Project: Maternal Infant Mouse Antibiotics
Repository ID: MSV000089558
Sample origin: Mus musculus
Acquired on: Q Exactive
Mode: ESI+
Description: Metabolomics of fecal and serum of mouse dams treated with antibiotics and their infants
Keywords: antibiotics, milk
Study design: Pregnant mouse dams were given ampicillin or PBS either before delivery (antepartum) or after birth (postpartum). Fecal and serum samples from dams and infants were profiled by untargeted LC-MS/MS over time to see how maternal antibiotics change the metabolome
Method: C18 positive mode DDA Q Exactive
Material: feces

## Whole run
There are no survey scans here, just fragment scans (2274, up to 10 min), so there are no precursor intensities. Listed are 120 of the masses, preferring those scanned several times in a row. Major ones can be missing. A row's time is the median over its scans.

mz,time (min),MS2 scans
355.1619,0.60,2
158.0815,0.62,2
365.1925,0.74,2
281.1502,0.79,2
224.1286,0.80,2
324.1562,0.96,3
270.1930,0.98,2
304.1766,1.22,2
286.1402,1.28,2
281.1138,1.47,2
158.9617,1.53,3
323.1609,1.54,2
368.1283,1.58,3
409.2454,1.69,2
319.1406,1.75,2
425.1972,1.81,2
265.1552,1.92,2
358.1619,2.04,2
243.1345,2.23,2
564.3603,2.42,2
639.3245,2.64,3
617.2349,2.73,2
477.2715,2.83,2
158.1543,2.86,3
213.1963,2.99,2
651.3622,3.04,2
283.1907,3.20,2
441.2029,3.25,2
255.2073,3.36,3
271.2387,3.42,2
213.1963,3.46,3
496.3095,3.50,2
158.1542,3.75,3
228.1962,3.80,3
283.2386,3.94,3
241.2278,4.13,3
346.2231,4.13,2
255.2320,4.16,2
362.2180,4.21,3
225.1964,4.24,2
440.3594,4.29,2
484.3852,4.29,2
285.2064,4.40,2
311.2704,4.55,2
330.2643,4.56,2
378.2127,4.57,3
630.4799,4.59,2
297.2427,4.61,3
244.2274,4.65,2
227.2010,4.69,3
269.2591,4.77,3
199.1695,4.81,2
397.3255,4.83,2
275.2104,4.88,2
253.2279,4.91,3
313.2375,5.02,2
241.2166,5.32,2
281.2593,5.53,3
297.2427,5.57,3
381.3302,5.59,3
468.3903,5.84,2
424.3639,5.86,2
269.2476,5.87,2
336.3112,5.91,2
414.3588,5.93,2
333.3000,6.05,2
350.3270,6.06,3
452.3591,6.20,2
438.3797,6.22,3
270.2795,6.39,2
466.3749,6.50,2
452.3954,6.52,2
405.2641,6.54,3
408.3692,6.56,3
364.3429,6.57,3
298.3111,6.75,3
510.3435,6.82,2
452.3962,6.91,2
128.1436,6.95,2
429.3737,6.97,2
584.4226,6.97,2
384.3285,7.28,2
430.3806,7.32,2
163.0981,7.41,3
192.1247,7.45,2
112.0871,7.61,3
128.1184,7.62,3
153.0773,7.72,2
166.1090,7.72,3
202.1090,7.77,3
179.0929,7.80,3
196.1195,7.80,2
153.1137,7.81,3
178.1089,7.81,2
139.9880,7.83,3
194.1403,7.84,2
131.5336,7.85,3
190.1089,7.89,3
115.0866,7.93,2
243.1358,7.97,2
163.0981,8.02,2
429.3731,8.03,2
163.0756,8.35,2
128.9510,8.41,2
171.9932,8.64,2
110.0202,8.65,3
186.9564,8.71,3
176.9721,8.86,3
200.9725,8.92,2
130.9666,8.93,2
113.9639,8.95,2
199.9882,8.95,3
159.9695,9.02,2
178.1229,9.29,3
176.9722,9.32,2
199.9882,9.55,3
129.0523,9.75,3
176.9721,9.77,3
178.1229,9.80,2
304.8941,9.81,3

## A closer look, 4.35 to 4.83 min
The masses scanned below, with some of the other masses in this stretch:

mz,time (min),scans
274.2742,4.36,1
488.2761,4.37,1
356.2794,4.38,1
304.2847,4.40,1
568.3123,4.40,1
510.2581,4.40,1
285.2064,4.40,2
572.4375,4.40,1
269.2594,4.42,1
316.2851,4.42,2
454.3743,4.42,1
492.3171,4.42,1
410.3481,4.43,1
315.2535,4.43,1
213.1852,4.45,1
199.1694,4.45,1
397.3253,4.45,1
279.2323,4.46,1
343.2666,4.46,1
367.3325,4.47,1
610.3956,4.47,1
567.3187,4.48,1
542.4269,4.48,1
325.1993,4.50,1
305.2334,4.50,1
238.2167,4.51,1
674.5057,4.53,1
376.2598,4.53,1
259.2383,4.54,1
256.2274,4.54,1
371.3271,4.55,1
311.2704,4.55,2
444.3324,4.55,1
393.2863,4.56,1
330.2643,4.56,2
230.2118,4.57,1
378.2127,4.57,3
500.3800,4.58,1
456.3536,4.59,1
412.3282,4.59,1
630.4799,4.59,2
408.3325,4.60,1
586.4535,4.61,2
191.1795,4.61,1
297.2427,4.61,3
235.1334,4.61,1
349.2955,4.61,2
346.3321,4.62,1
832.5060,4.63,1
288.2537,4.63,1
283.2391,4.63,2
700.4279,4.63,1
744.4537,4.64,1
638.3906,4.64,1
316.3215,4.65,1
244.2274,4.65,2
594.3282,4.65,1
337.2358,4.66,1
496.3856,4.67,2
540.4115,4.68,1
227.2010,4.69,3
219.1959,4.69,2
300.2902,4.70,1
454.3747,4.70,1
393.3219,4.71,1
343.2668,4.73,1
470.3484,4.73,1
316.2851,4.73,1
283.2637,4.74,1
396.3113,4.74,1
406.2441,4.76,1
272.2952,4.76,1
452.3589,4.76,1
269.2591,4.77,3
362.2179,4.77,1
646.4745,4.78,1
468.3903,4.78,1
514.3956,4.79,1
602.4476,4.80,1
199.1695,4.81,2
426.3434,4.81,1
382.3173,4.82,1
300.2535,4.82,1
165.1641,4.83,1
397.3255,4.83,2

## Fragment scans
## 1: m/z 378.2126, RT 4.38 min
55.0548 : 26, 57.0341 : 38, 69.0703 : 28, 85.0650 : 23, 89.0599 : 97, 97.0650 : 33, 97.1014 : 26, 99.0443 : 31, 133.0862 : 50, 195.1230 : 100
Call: C17H32NO8+; most likely C17H28O8 as [M+NH4]+. No structure assigned. (p = 0.78).
Chance of each structure for C17H28O8 [M+NH4]+: C(OCC(COCC1CO1)(COCC1CO1)COCC1CO1)C1CO1, p=0.37 | not listed, p=0.63
Assigned peaks: 195.1230 C8H19O5+ | 133.0862 C6H13O3+ | 99.0443 C5H7O2+ | 97.1014 C7H13+ | 97.0650 C6H9O+ | 89.0599 C4H9O2+ | 85.0650 C5H9O+ | 69.0703 C5H9+ | 57.0341 C3H5O+ | 55.0548 C4H7+

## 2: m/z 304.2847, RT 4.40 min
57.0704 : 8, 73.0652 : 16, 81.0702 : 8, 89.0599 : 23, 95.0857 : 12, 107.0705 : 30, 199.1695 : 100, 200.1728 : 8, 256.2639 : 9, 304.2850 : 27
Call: Composition C17H38NO3+; not identified further. Another ion of the same compound would help confirm this.

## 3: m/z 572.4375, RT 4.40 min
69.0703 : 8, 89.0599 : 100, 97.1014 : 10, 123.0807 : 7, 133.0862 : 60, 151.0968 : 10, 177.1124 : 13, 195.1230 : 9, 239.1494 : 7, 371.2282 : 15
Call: C28H62NO10+; most likely C28H58O10 as [M+NH4]+. No structure assigned. (p = 0.95).
Chance of each structure for C28H58O10 [M+NH4]+: CCCCCCCCCCC(O)COCCOCCOCCOCCOCCOCCOCCOCCO, p=0.19 | OCCCCCCCCCCCCOCCOCCOCCOCCOCCOCCOCCOCCO (in silico), p=0.11 | not listed, p=0.70
Assigned peaks: 371.2282 C16H35O9+ | 239.1494 C10H23O6+ | 195.1230 C8H19O5+ | 177.1124 C8H17O4+ | 151.0968 C6H15O4+ | 133.0862 C6H13O3+ | 123.0807 C8H11O+ | 97.1014 C7H13+ | 89.0599 C4H9O2+ | 69.0703 C5H9+

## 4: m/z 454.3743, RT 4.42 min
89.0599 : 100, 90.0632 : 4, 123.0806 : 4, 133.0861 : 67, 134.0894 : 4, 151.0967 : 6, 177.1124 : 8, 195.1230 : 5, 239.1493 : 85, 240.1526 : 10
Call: Tentatively CCCCCCCCCCCOCCOCCOCCOCCOCCOCCO or a related isomer (C23H48O7, [M+NH4]+). (p = 0.52).
Assigned peaks: 239.1493 C10H23O6+ | 195.1230 C8H19O5+ | 177.1124 C8H17O4+ | 151.0967 C6H15O4+ | 133.0861 C6H13O3+ | 89.0599 C4H9O2+

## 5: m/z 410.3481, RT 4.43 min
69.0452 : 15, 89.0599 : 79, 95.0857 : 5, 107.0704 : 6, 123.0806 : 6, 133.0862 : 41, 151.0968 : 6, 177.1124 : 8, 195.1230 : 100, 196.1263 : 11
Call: C21H48NO6+; most likely C21H44O6 as [M+NH4]+. No structure assigned. (p = 0.80).
Assigned peaks: 195.1230 C8H19O5+ | 151.0968 C6H15O4+ | 123.0806 C8H11O+ | 107.0704 C4H11O3+ | 95.0857 C7H11+

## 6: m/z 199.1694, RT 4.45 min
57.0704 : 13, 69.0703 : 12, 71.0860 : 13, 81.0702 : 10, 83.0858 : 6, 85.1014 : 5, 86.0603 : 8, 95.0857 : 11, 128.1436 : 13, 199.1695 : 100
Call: Composition C12H23O2+; not identified further. May be an in-source fragment. (p = 1.00).
Assigned peaks: 199.1695 precursor | 95.0857 C7H11+ | 85.1014 C6H13+ | 83.0858 C6H11+ | 81.0702 C6H9+ | 71.0860 C5H11+ | 69.0703 C5H9+ | 57.0704 C4H9+

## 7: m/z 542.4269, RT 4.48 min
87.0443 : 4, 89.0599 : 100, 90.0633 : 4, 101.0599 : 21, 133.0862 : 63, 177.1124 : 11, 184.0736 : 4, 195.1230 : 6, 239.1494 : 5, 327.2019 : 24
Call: C27H60NO9+; most likely C27H56O9 as [M+NH4]+. No structure assigned. (p = 0.81).
Chance of each structure for C27H56O9 [M+NH4]+: CCCCCCCCCCCOCCOCCOCCOCCOCCOCCOCCOCCO, p=0.13 | not listed, p=0.87
Assigned peaks: 327.2019 C14H31O8+ | 239.1494 C10H23O6+ | 195.1230 C8H19O5+ | 177.1124 C8H17O4+ | 133.0862 C6H13O3+ | 101.0599 C5H9O2+ | 89.0599 C4H9O2+ | 87.0443 C4H7O2+

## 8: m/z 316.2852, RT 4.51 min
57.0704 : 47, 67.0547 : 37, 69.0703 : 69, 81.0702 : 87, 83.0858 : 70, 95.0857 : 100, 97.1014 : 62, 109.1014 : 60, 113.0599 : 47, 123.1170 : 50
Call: Composition C18H38NO3+; not identified further. (p = 1.00).
Assigned peaks: 123.1170 C9H15+ | 113.0599 C6H9O2+ | 109.1014 C8H13+ | 97.1014 C7H13+ | 95.0857 C7H11+ | 83.0858 C6H11+ | 81.0702 C6H9+ | 69.0703 C5H9+ | 67.0547 C5H7+ | 57.0704 C4H9+

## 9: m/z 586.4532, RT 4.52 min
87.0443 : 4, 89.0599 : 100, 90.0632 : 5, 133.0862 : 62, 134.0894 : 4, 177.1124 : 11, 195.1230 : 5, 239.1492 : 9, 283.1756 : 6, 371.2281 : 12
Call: C29H64NO10+; most likely C29H60O10 as [M+NH4]+. No structure assigned. (p = 0.82).
Assigned peaks: 371.2281 C16H35O9+ | 283.1756 C12H27O7+ | 239.1492 C10H23O6+ | 195.1230 C8H19O5+ | 177.1124 C8H17O4+ | 133.0862 C6H13O3+ | 89.0599 C4H9O2+ | 87.0443 C4H7O2+

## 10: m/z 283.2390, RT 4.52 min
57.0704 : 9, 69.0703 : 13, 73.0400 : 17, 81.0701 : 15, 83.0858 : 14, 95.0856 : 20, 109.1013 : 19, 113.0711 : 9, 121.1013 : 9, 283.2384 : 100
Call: Formula candidates: C16H31N2O2+ 0.85. If C16H31N2O2+: fragments: 121.1013 C9H13+, 113.0711 C5H9N2O+, 109.1013 C8H13+, 95.0856 C7H11+, 83.0858 C6H11+, 81.0701 C6H9+, 73.0400 C2H5N2O+, 69.0703 C5H9+, 57.0704 C4H9+. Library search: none. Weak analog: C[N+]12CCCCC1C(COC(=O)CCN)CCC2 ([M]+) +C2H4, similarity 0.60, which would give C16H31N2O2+.

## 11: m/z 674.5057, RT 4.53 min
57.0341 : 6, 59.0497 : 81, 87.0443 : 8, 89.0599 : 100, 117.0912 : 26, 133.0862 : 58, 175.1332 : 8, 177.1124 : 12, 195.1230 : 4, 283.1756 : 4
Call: Likely PPG (11), CC(O)COC(C)COC(C)COC(C)COC(C)COC(C)COC(C)COC(C)COC(C)COC(C)COC(C)CO (C33H68O12, [M+NH4]+). (p = 0.81). Likely class: Organooxygen compounds.
Chance of each structure for C33H68O12 [M+NH4]+: PPG (11), CC(O)COC(C)COC(C)COC(C)COC(C)COC(C)COC(C)COC(C)COC(C)COC(C)COC(C)CO, p=0.81 | not listed, p=0.19
Assigned peaks: 283.1756 C12H27O7+ | 195.1230 C8H19O5+ | 177.1124 C8H17O4+ | 175.1332 C9H19O3+ | 133.0862 C6H13O3+ | 117.0912 C6H13O2+ | 89.0599 C4H9O2+ from *COC(C)CO | 87.0443 C4H7O2+ | 59.0497 C3H7O+ | 57.0341 C3H5O+

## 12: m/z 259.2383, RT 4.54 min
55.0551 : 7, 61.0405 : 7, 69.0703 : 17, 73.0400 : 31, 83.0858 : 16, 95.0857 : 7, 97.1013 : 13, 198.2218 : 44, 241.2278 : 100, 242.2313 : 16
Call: C14H31N2O2+; most likely C14H30N2O2 as [M+H]+. No structure assigned. (p = 0.99).
Assigned peaks: 241.2278 C14H29N2O+ loss of H2O | 198.2218 C13H28N+ loss of CH3NO2 | 97.1013 C7H13+ | 95.0857 C7H11+ | 83.0858 C6H11+ | 73.0400 C2H5N2O+ | 69.0703 C5H9+ | 55.0551 C4H7+

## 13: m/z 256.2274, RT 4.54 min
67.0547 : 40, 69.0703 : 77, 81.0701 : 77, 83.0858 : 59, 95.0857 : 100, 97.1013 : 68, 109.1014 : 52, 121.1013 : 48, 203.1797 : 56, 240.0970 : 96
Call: C15H30NO2+; most likely C15H26O2 as [M+NH4]+. No structure assigned. (p = 0.89).
Assigned peaks: 203.1797 C15H23+ loss of 2 H2O + NH3 | 121.1013 C9H13+ | 109.1014 C8H13+ | 97.1013 C7H13+ | 95.0857 C7H11+ | 83.0858 C6H11+ | 81.0701 C6H9+ | 69.0703 C5H9+ | 67.0547 C5H7+

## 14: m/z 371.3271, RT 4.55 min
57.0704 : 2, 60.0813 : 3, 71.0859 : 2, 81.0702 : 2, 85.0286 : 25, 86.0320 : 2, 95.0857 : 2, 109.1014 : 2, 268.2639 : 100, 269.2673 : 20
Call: Composition C21H43N2O3+; not identified further. (p = 1.00). Likely class: Carboxylic acids and derivatives.
Assigned peaks: 268.2639 C17H34NO+ | 85.0286 C4H5O2+

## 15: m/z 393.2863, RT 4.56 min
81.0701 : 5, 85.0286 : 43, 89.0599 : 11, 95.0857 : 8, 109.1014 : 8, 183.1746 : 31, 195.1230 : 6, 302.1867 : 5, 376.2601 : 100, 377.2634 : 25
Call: Ion formula probably C21H37N4O3+. (p = 0.66).
Chance of each structure for C21H33N3O3 [M+NH4]+: CC(C)(C)C(=O)Nc1cc(NC(=O)C(C)(C)C)cc(NC(=O)C(C)(C)C)c1, p=0.47 | not listed, p=0.53
Assigned peaks: 376.2601 C21H34N3O3+ loss of NH3 | 183.1746 C12H23O+ | 109.1014 C8H13+ | 95.0857 C7H11+ | 85.0286 C4H5O2+ | 81.0701 C6H9+

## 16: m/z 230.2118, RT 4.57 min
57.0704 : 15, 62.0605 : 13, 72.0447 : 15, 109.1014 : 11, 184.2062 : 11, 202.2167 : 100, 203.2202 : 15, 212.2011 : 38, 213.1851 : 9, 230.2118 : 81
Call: C13H28NO2+; most likely C13H27NO2 as [M+H]+. No structure assigned. (p = 0.84).
Assigned peaks: 230.2118 precursor | 213.1851 C13H25O2+ loss of NH3 | 212.2011 C13H26NO+ loss of H2O | 202.2167 C12H28NO+ loss of CO | 184.2062 C12H26N+ loss of CH2O2 | 109.1014 C8H13+ | 72.0447 C3H6NO+ | 62.0605 C2H8NO+ | 57.0704 C4H9+

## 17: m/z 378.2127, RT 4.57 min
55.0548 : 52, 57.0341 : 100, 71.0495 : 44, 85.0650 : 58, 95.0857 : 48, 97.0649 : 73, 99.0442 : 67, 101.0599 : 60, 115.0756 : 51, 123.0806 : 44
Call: C17H32NO8+; most likely C17H28O8 as [M+NH4]+. No structure assigned. (p = 0.81).
Assigned peaks: 123.0806 C8H11O+ | 115.0756 C6H11O2+ | 101.0599 C5H9O2+ | 99.0442 C5H7O2+ | 97.0649 C6H9O+ | 95.0857 C7H11+ | 85.0650 C5H9O+ | 71.0495 C4H7O+ | 57.0341 C3H5O+ | 55.0548 C4H7+

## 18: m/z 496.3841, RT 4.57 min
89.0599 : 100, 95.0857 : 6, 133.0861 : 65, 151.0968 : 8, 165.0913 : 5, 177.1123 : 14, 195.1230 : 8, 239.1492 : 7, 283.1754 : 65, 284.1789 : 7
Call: C25H54NO8+; most likely C25H50O8 as [M+NH4]+. No structure assigned. (p = 0.91).
Assigned peaks: 283.1754 C12H27O7+ | 239.1492 C10H23O6+ | 195.1230 C8H19O5+ | 177.1123 C8H17O4+ | 165.0913 C10H13O2+ | 151.0968 C6H15O4+ | 133.0861 C6H13O3+ | 95.0857 C7H11+ | 89.0599 C4H9O2+

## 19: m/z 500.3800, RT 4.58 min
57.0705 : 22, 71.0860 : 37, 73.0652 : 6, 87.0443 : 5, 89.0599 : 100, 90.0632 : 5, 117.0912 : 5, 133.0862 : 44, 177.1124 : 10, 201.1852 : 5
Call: [M+NH4]+ of C24H50O9; best candidate, uncertain: CCCCCCCCOCCOCCOCCOCCOCCOCCOCCOCCO. (p = 0.64). Likely class: Organooxygen compounds.
Chance of each structure for C24H50O9 [M+NH4]+: CCCCCCCCOCCOCCOCCOCCOCCOCCOCCOCCO, p=0.64 | not listed, p=0.36
Assigned peaks: 201.1852 C12H25O2+ | 177.1124 C8H17O4+ | 133.0862 C6H13O3+ | 117.0912 C6H13O2+ | 89.0599 C4H9O2+ | 87.0443 C4H7O2+ | 73.0652 C4H9O+ | 71.0860 C5H11+ | 57.0705 C4H9+

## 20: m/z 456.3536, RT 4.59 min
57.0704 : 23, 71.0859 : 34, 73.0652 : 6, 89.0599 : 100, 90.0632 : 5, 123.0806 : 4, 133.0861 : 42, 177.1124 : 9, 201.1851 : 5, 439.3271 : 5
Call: C22H50NO8+; most likely C22H46O8 as [M+NH4]+. No structure assigned. (p = 0.97). Likely class: Organooxygen compounds.
Chance of each structure for C22H46O8 [M+NH4]+: CCCCCCCCOCCOCCOCCOCCOCCOCCOCCO, p=0.47 | CCCCC(CC)COCCOCCOCCOCCOCCOCCOCCO, p=0.09 | not listed, p=0.44
Assigned peaks: 439.3271 C22H47O8+ loss of NH3 | 201.1851 C12H25O2+ | 177.1124 C8H17O4+ | 133.0861 C6H13O3+ | 123.0806 C8H11O+ | 89.0599 C4H9O2+ | 73.0652 C4H9O+ | 71.0859 C5H11+ | 57.0704 C4H9+

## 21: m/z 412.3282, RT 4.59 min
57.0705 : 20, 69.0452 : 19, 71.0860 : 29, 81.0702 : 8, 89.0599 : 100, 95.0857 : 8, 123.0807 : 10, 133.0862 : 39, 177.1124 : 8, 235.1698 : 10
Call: Small ions: 133.0862 C6H13O3+, 123.0807 C8H11O+, 95.0857 C7H11+, 89.0599 C4H9O2+, 81.0702 C6H9+, 71.0860 C5H11+, 69.0452 C3H5N2+, 57.0705 C4H9+. Commonly read as 133.0862 (polyethylene glycol unit), 89.0599 (polyethylene glycol unit), though other structures fit. Formula: undetermined. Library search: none.

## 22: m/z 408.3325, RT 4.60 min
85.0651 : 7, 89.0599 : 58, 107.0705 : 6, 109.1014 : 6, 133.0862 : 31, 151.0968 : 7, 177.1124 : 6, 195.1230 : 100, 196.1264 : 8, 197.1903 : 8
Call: C21H46NO6+; most likely C21H42O6 as [M+NH4]+. No structure assigned. (p = 0.94).
Assigned peaks: 197.1903 C13H25O+ | 195.1230 C8H19O5+ | 151.0968 C6H15O4+ | 109.1014 C8H13+ | 107.0705 C4H11O3+ | 85.0651 C5H9O+

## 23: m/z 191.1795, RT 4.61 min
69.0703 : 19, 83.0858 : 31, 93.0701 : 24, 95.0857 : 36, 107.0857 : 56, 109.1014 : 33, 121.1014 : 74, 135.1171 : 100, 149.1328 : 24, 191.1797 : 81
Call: Composition C14H23+; not identified further. (p = 1.00).
Assigned peaks: 191.1797 precursor | 149.1328 C11H17+ loss of C3H6 | 135.1171 C10H15+ loss of C4H8 | 121.1014 C9H13+ loss of C5H10 | 109.1014 C8H13+ loss of C6H10 | 107.0857 C8H11+ loss of C6H12 | 95.0857 C7H11+ loss of C7H12 | 93.0701 C7H9+ loss of C7H14 | 83.0858 C6H11+ | 69.0703 C5H9+

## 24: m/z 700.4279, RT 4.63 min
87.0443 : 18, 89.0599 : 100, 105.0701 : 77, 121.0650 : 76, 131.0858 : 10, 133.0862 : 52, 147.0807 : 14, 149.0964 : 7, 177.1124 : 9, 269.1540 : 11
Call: C36H62NO12+; most likely C36H58O12 as [M+NH4]+. No structure assigned. (p = 0.95).
Assigned peaks: 269.1540 C18H21O2+ | 177.1124 C8H17O4+ | 149.0964 C10H13O+ | 147.0807 C10H11O+ | 133.0862 C6H13O3+ | 131.0858 C10H11+ | 121.0650 C8H9O+ | 105.0701 C8H9+ | 89.0599 C4H9O2+ | 87.0443 C4H7O2+

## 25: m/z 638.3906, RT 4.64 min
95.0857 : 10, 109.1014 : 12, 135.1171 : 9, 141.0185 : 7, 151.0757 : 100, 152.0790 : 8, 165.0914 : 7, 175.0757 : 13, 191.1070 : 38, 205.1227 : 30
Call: C34H56NO10+; most likely C34H52O10 as [M+NH4]+. No structure assigned. (p = 0.98). Likely class: Prenol lipids.
Assigned peaks: 205.1227 C13H17O2+ | 191.1070 C12H15O2+ | 175.0757 C11H11O2+ | 165.0914 C10H13O2+ | 151.0757 C9H11O2+ | 141.0185 C6H5O4+ | 135.1171 C10H15+ | 109.1014 C8H13+ | 95.0857 C7H11+

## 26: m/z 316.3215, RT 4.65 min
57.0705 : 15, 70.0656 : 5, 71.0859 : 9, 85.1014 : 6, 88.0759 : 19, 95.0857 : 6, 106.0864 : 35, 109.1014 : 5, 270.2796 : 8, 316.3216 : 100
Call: Composition C19H42NO2+; not identified further. (p = 1.00). Likely class: Fatty Acyls.
Assigned peaks: 316.3216 precursor | 270.2796 C17H36NO+ loss of C2H6O | 109.1014 C8H13+ | 95.0857 C7H11+ | 85.1014 C6H13+ | 71.0859 C5H11+ | 57.0705 C4H9+

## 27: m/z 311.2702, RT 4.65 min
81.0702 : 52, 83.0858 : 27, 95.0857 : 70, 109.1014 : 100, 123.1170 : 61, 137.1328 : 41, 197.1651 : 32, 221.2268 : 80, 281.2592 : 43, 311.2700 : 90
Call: Composition C18H35N2O2+; not identified further. (p = 0.98).
Assigned peaks: 311.2700 precursor | 281.2592 C17H33N2O+ loss of CH2O | 221.2268 C16H29+ loss of C2H6N2O2 | 197.1651 C11H21N2O+ | 137.1328 C10H17+ | 123.1170 C9H15+ | 109.1014 C8H13+ | 95.0857 C7H11+ | 83.0858 C6H11+ | 81.0702 C6H9+

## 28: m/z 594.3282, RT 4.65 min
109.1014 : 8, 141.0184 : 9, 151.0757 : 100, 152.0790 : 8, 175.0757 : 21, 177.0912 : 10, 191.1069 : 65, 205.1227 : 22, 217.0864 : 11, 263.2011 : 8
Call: C31H48NO10+; most likely C31H44O10 as [M+NH4]+. No structure assigned. (p = 0.98).
Assigned peaks: 263.2011 C17H27O2+ | 217.0864 C13H13O3+ | 205.1227 C13H17O2+ | 191.1069 C12H15O2+ | 177.0912 C11H13O2+ | 175.0757 C11H11O2+ | 151.0757 C9H11O2+ | 141.0184 C6H5O4+ | 109.1014 C8H13+

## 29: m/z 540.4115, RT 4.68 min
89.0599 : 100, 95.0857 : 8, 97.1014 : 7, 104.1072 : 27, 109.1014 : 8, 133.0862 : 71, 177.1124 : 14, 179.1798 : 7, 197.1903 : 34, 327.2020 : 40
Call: Composition C27H58NO9+; not identified further. (p = 0.98).
Assigned peaks: 327.2020 C14H31O8+ | 197.1903 C13H25O+ | 179.1798 C13H23+ | 177.1124 C8H17O4+ | 133.0862 C6H13O3+ | 109.1014 C8H13+ | 97.1014 C7H13+ | 95.0857 C7H11+ | 89.0599 C4H9O2+

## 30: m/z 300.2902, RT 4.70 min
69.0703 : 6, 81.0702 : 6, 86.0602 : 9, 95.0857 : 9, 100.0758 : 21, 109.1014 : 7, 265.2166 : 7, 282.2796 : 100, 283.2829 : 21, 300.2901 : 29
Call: Composition C18H38NO2+; not identified further. (p = 1.00).
Assigned peaks: 300.2901 precursor | 282.2796 C18H36NO+ loss of H2O | 109.1014 C8H13+ | 95.0857 C7H11+ | 81.0702 C6H9+ | 69.0703 C5H9+

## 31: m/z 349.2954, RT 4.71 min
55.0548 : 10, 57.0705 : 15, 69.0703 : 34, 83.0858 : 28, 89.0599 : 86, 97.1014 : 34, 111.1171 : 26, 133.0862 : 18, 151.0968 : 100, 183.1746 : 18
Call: Tentatively 2-[2-[2-(2-undecoxyethoxy)ethoxy]ethoxy]ethanol, CCCCCCCCCCCOCCOCCOCCOCCO or a related isomer (C19H40O5, [M+H]+). (p = 0.51).
Assigned peaks: 183.1746 C12H23O+ | 151.0968 C6H15O4+ | 111.1171 C8H15+ | 97.1014 C7H13+ | 83.0858 C6H11+ | 69.0703 C5H9+ | 57.0705 C4H9+ | 55.0548 C4H7+

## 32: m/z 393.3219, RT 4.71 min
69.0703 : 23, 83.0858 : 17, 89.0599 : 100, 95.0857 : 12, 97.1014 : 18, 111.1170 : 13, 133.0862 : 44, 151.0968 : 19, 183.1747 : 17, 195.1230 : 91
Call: C21H45O6+; most likely C21H44O6 as [M+H]+. No structure assigned. (p = 0.97).
Assigned peaks: 195.1230 C8H19O5+ | 183.1747 C12H23O+ | 151.0968 C6H15O4+ | 111.1170 C8H15+ | 97.1014 C7H13+ | 95.0857 C7H11+ | 83.0858 C6H11+ | 69.0703 C5H9+

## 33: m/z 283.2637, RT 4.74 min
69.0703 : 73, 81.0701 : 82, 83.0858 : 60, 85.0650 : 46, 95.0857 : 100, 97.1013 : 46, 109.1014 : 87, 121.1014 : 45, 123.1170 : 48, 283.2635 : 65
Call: C18H35O2+; most likely C18H34O2 as [M+H]+. No structure assigned. (p = 0.78).
Assigned peaks: 283.2635 precursor | 123.1170 C9H15+ | 121.1014 C9H13+ | 109.1014 C8H13+ | 97.1013 C7H13+ | 95.0857 C7H11+ | 85.0650 C5H9O+ | 83.0858 C6H11+ | 81.0701 C6H9+ | 69.0703 C5H9+

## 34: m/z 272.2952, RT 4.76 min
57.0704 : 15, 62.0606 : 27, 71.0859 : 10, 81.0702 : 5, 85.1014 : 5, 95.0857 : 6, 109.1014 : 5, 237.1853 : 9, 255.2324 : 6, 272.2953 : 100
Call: C17H38NO+; most likely C17H37NO as [M+H]+. No structure assigned. (p = 0.91).
Assigned peaks: 272.2953 precursor | 109.1014 C8H13+ | 95.0857 C7H11+ | 85.1014 C6H13+ | 81.0702 C6H9+ | 71.0859 C5H11+ | 62.0606 C2H8NO+ | 57.0704 C4H9+

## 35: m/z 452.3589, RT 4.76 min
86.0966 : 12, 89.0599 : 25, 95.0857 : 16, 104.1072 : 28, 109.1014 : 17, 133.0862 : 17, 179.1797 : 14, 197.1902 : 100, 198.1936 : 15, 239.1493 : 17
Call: Composition C23H50NO7+; not identified further. (p = 0.94).
Assigned peaks: 239.1493 C10H23O6+ | 197.1902 C13H25O+ | 179.1797 C13H23+ | 133.0862 C6H13O3+ | 109.1014 C8H13+ | 95.0857 C7H11+ | 89.0599 C4H9O2+

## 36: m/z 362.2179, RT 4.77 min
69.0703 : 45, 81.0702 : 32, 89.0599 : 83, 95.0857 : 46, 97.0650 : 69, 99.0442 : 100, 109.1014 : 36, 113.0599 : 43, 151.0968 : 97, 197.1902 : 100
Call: Ion formula probably C17H32NO7+. (p = 0.77).
Assigned peaks: 197.1902 C13H25O+ | 151.0968 C6H15O4+ | 113.0599 C6H9O2+ | 109.1014 C8H13+ | 99.0442 C5H7O2+ | 97.0650 C6H9O+ | 95.0857 C7H11+ | 89.0599 C4H9O2+ | 81.0702 C6H9+ | 69.0703 C5H9+

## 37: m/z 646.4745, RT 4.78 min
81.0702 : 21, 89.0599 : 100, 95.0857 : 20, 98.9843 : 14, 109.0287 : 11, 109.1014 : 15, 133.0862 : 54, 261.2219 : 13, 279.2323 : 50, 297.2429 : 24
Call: C31H68NO12+; most likely C31H64O12 as [M+NH4]+. No structure assigned. This scan alone may not settle the call. (p = 0.79).
Chance of each structure for C31H64O12 [M+NH4]+: CCCCCCCCCOCCOCCOCCOCCOCCOCCOCCOCCOCCOCCOCCO, p=0.32 | not listed, p=0.68
Assigned peaks: 297.2429 C18H33O3+ | 279.2323 C18H31O2+ | 261.2219 C18H29O+ | 133.0862 C6H13O3+ | 109.1014 C8H13+ | 109.0287 C6H5O2+ | 95.0857 C7H11+ | 89.0599 C4H9O2+ | 81.0702 C6H9+

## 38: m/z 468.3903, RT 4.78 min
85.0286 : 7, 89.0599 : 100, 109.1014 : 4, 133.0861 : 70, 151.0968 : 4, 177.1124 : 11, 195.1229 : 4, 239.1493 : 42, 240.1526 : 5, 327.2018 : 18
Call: C24H54NO7+; most likely C24H50O7 as [M+NH4]+. No structure assigned. (p = 0.86).
Chance of each structure for C24H50O7 [M+NH4]+: OCCCCCCCCCCCCCCOCCOCCOCCOCCOCCO (in silico), p=0.08 | CCCCCCCCCCCCC(O)COCCOCCOCCOCCOCCO, p=0.06 | Hexaethylene glycol monododecyl ether, CCCCCCCCCCCCOCCOCCOCCOCCOCCOCCO, p=0.04 | not listed, p=0.82
Assigned peaks: 239.1493 C10H23O6+ | 151.0968 C6H15O4+ | 85.0286 C4H5O2+

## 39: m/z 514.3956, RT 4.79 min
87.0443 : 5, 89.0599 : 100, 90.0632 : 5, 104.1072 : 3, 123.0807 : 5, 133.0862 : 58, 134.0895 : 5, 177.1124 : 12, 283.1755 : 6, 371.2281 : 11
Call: [M+NH4]+ of C25H52O9; best candidate, uncertain: CCCCCCCCCOCCOCCOCCOCCOCCOCCOCCOCCO. (p = 0.60). Likely class: Organooxygen compounds.
Chance of each structure for C25H52O9 [M+NH4]+: CCCCCCCCCOCCOCCOCCOCCOCCOCCOCCOCCO, p=0.60 | not listed, p=0.40
Assigned peaks: 371.2281 C16H35O9+ | 283.1755 C12H27O7+ | 177.1124 C8H17O4+ | 133.0862 C6H13O3+ | 123.0807 C8H11O+ | 89.0599 C4H9O2+ | 87.0443 C4H7O2+

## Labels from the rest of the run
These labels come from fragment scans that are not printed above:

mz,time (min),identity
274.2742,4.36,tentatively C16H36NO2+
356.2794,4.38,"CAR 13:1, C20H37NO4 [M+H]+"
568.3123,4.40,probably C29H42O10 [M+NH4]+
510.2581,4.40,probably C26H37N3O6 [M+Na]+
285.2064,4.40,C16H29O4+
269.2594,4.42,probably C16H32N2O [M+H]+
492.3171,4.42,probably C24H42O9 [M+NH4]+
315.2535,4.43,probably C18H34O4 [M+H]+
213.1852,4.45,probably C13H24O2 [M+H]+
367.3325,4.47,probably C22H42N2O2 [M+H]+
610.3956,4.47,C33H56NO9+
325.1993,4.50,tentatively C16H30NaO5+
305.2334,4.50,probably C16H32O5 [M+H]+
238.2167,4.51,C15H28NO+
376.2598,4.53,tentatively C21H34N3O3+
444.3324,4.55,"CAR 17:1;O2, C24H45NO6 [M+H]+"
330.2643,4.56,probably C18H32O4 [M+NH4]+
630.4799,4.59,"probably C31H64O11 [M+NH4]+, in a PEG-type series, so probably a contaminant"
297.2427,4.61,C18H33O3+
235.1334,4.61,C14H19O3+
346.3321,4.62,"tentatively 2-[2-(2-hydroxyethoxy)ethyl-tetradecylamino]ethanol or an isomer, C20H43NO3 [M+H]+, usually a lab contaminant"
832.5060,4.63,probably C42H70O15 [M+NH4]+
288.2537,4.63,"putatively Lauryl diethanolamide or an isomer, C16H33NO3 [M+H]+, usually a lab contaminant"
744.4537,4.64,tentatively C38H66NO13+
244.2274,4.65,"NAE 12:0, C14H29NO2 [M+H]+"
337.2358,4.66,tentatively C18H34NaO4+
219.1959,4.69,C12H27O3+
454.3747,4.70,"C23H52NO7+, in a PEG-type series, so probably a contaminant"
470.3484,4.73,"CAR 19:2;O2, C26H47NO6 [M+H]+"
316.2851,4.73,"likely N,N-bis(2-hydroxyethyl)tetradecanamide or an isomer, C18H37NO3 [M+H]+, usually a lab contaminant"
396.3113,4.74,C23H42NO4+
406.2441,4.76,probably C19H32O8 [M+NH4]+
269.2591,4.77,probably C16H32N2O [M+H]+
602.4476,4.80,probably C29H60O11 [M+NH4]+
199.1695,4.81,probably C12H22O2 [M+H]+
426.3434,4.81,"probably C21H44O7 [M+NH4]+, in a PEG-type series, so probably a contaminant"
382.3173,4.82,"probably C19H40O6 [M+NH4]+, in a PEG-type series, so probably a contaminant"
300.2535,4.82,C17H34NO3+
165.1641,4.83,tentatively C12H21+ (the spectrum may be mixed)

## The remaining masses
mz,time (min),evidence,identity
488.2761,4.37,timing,probably [M+H]+ of the molecule that gives 510.2581 (C26H37N3O6)
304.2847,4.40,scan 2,probably C17H38NO3+
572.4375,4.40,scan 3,"probably C28H58O10 [M+NH4]+, in a PEG-type series, so probably a contaminant"
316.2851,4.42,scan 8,C18H38NO3+
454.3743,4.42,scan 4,"tentatively CCCCCCCCCCCOCCOCCOCCOCCOCCOCCO or an isomer, C23H48O7 [M+NH4]+, usually a lab contaminant"
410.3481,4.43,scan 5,"probably C21H44O6 [M+NH4]+, in a PEG-type series, so probably a contaminant"
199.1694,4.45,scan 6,C12H23O2+
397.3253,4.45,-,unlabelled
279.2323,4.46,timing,probably [M+H-2H2O]+ of the molecule that gives 315.2535 (C18H34O4)
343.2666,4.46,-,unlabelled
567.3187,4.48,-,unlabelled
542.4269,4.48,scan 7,"probably C27H56O9 [M+NH4]+, in a PEG-type series, so probably a contaminant"
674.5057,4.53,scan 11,"likely PPG (11), C33H68O12 [M+NH4]+, usually a lab contaminant"
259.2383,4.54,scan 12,probably C14H30N2O2 [M+H]+
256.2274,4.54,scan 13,probably C15H26O2 [M+NH4]+
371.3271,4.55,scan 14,C21H43N2O3+
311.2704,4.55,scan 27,C18H35N2O2+
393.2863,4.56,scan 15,tentatively C21H37N4O3+
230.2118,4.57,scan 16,probably C13H27NO2 [M+H]+
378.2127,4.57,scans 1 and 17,probably C17H28O8 [M+NH4]+
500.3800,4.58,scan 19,"tentatively CCCCCCCCOCCOCCOCCOCCOCCOCCOCCOCCO, C24H50O9 [M+NH4]+, usually a lab contaminant"
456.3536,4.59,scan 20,probably C22H46O8 [M+NH4]+
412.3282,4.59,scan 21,unlabelled
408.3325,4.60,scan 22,probably C21H42O6 [M+NH4]+
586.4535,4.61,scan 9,"probably C29H60O10 [M+NH4]+, in a PEG-type series, so probably a contaminant"
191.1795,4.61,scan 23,C14H23+
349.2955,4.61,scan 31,"tentatively 2-[2-[2-(2-undecoxyethoxy)ethoxy]ethoxy]ethanol or an isomer, C19H40O5 [M+H]+, usually a lab contaminant"
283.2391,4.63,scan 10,unlabelled
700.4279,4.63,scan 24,probably C36H58O12 [M+NH4]+
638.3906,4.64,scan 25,probably C34H52O10 [M+NH4]+
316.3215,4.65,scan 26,C19H42NO2+
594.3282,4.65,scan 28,probably C31H44O10 [M+NH4]+
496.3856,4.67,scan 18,probably C25H50O8 [M+NH4]+
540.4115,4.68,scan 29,C27H58NO9+
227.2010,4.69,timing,probably [M+H-NH3]+ of the molecule that gives 244.2274 (NAE 12:0)
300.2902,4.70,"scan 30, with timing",probably [M+NH4]+ of the molecule that gives 283.2637 (C18H34O2)
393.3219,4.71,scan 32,probably C21H44O6 [M+H]+
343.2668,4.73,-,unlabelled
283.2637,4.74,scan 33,probably C18H34O2 [M+H]+
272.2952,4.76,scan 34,probably C17H37NO [M+H]+
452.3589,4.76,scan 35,C23H50NO7+
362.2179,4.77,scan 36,tentatively C17H32NO7+
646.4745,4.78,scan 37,probably C31H64O12 [M+NH4]+
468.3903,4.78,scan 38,probably C24H50O7 [M+NH4]+
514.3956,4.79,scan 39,"tentatively CCCCCCCCCOCCOCCOCCOCCOCCOCCOCCOCCO, C25H52O9 [M+NH4]+, usually a lab contaminant"
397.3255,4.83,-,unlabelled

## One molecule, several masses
- At 4.40 min, 2 masses probably come from one molecule, C26H37N3O6: 510.2581 [M+Na]+ and 488.2761 [M+H]+.
- At 4.43 min, 2 masses probably come from one molecule, C18H34O4: 315.2535 [M+H]+ and 279.2323 [M+H-2H2O]+.
- At 4.65 min, 2 masses probably come from one molecule, NAE 12:0 (C14H29NO2): 244.2274 [M+H]+ and 227.2010 [M+H-NH3]+.
- At 4.74 min, 2 masses probably come from one molecule, C18H34O2: 283.2637 [M+H]+ and 300.2902 [M+NH4]+.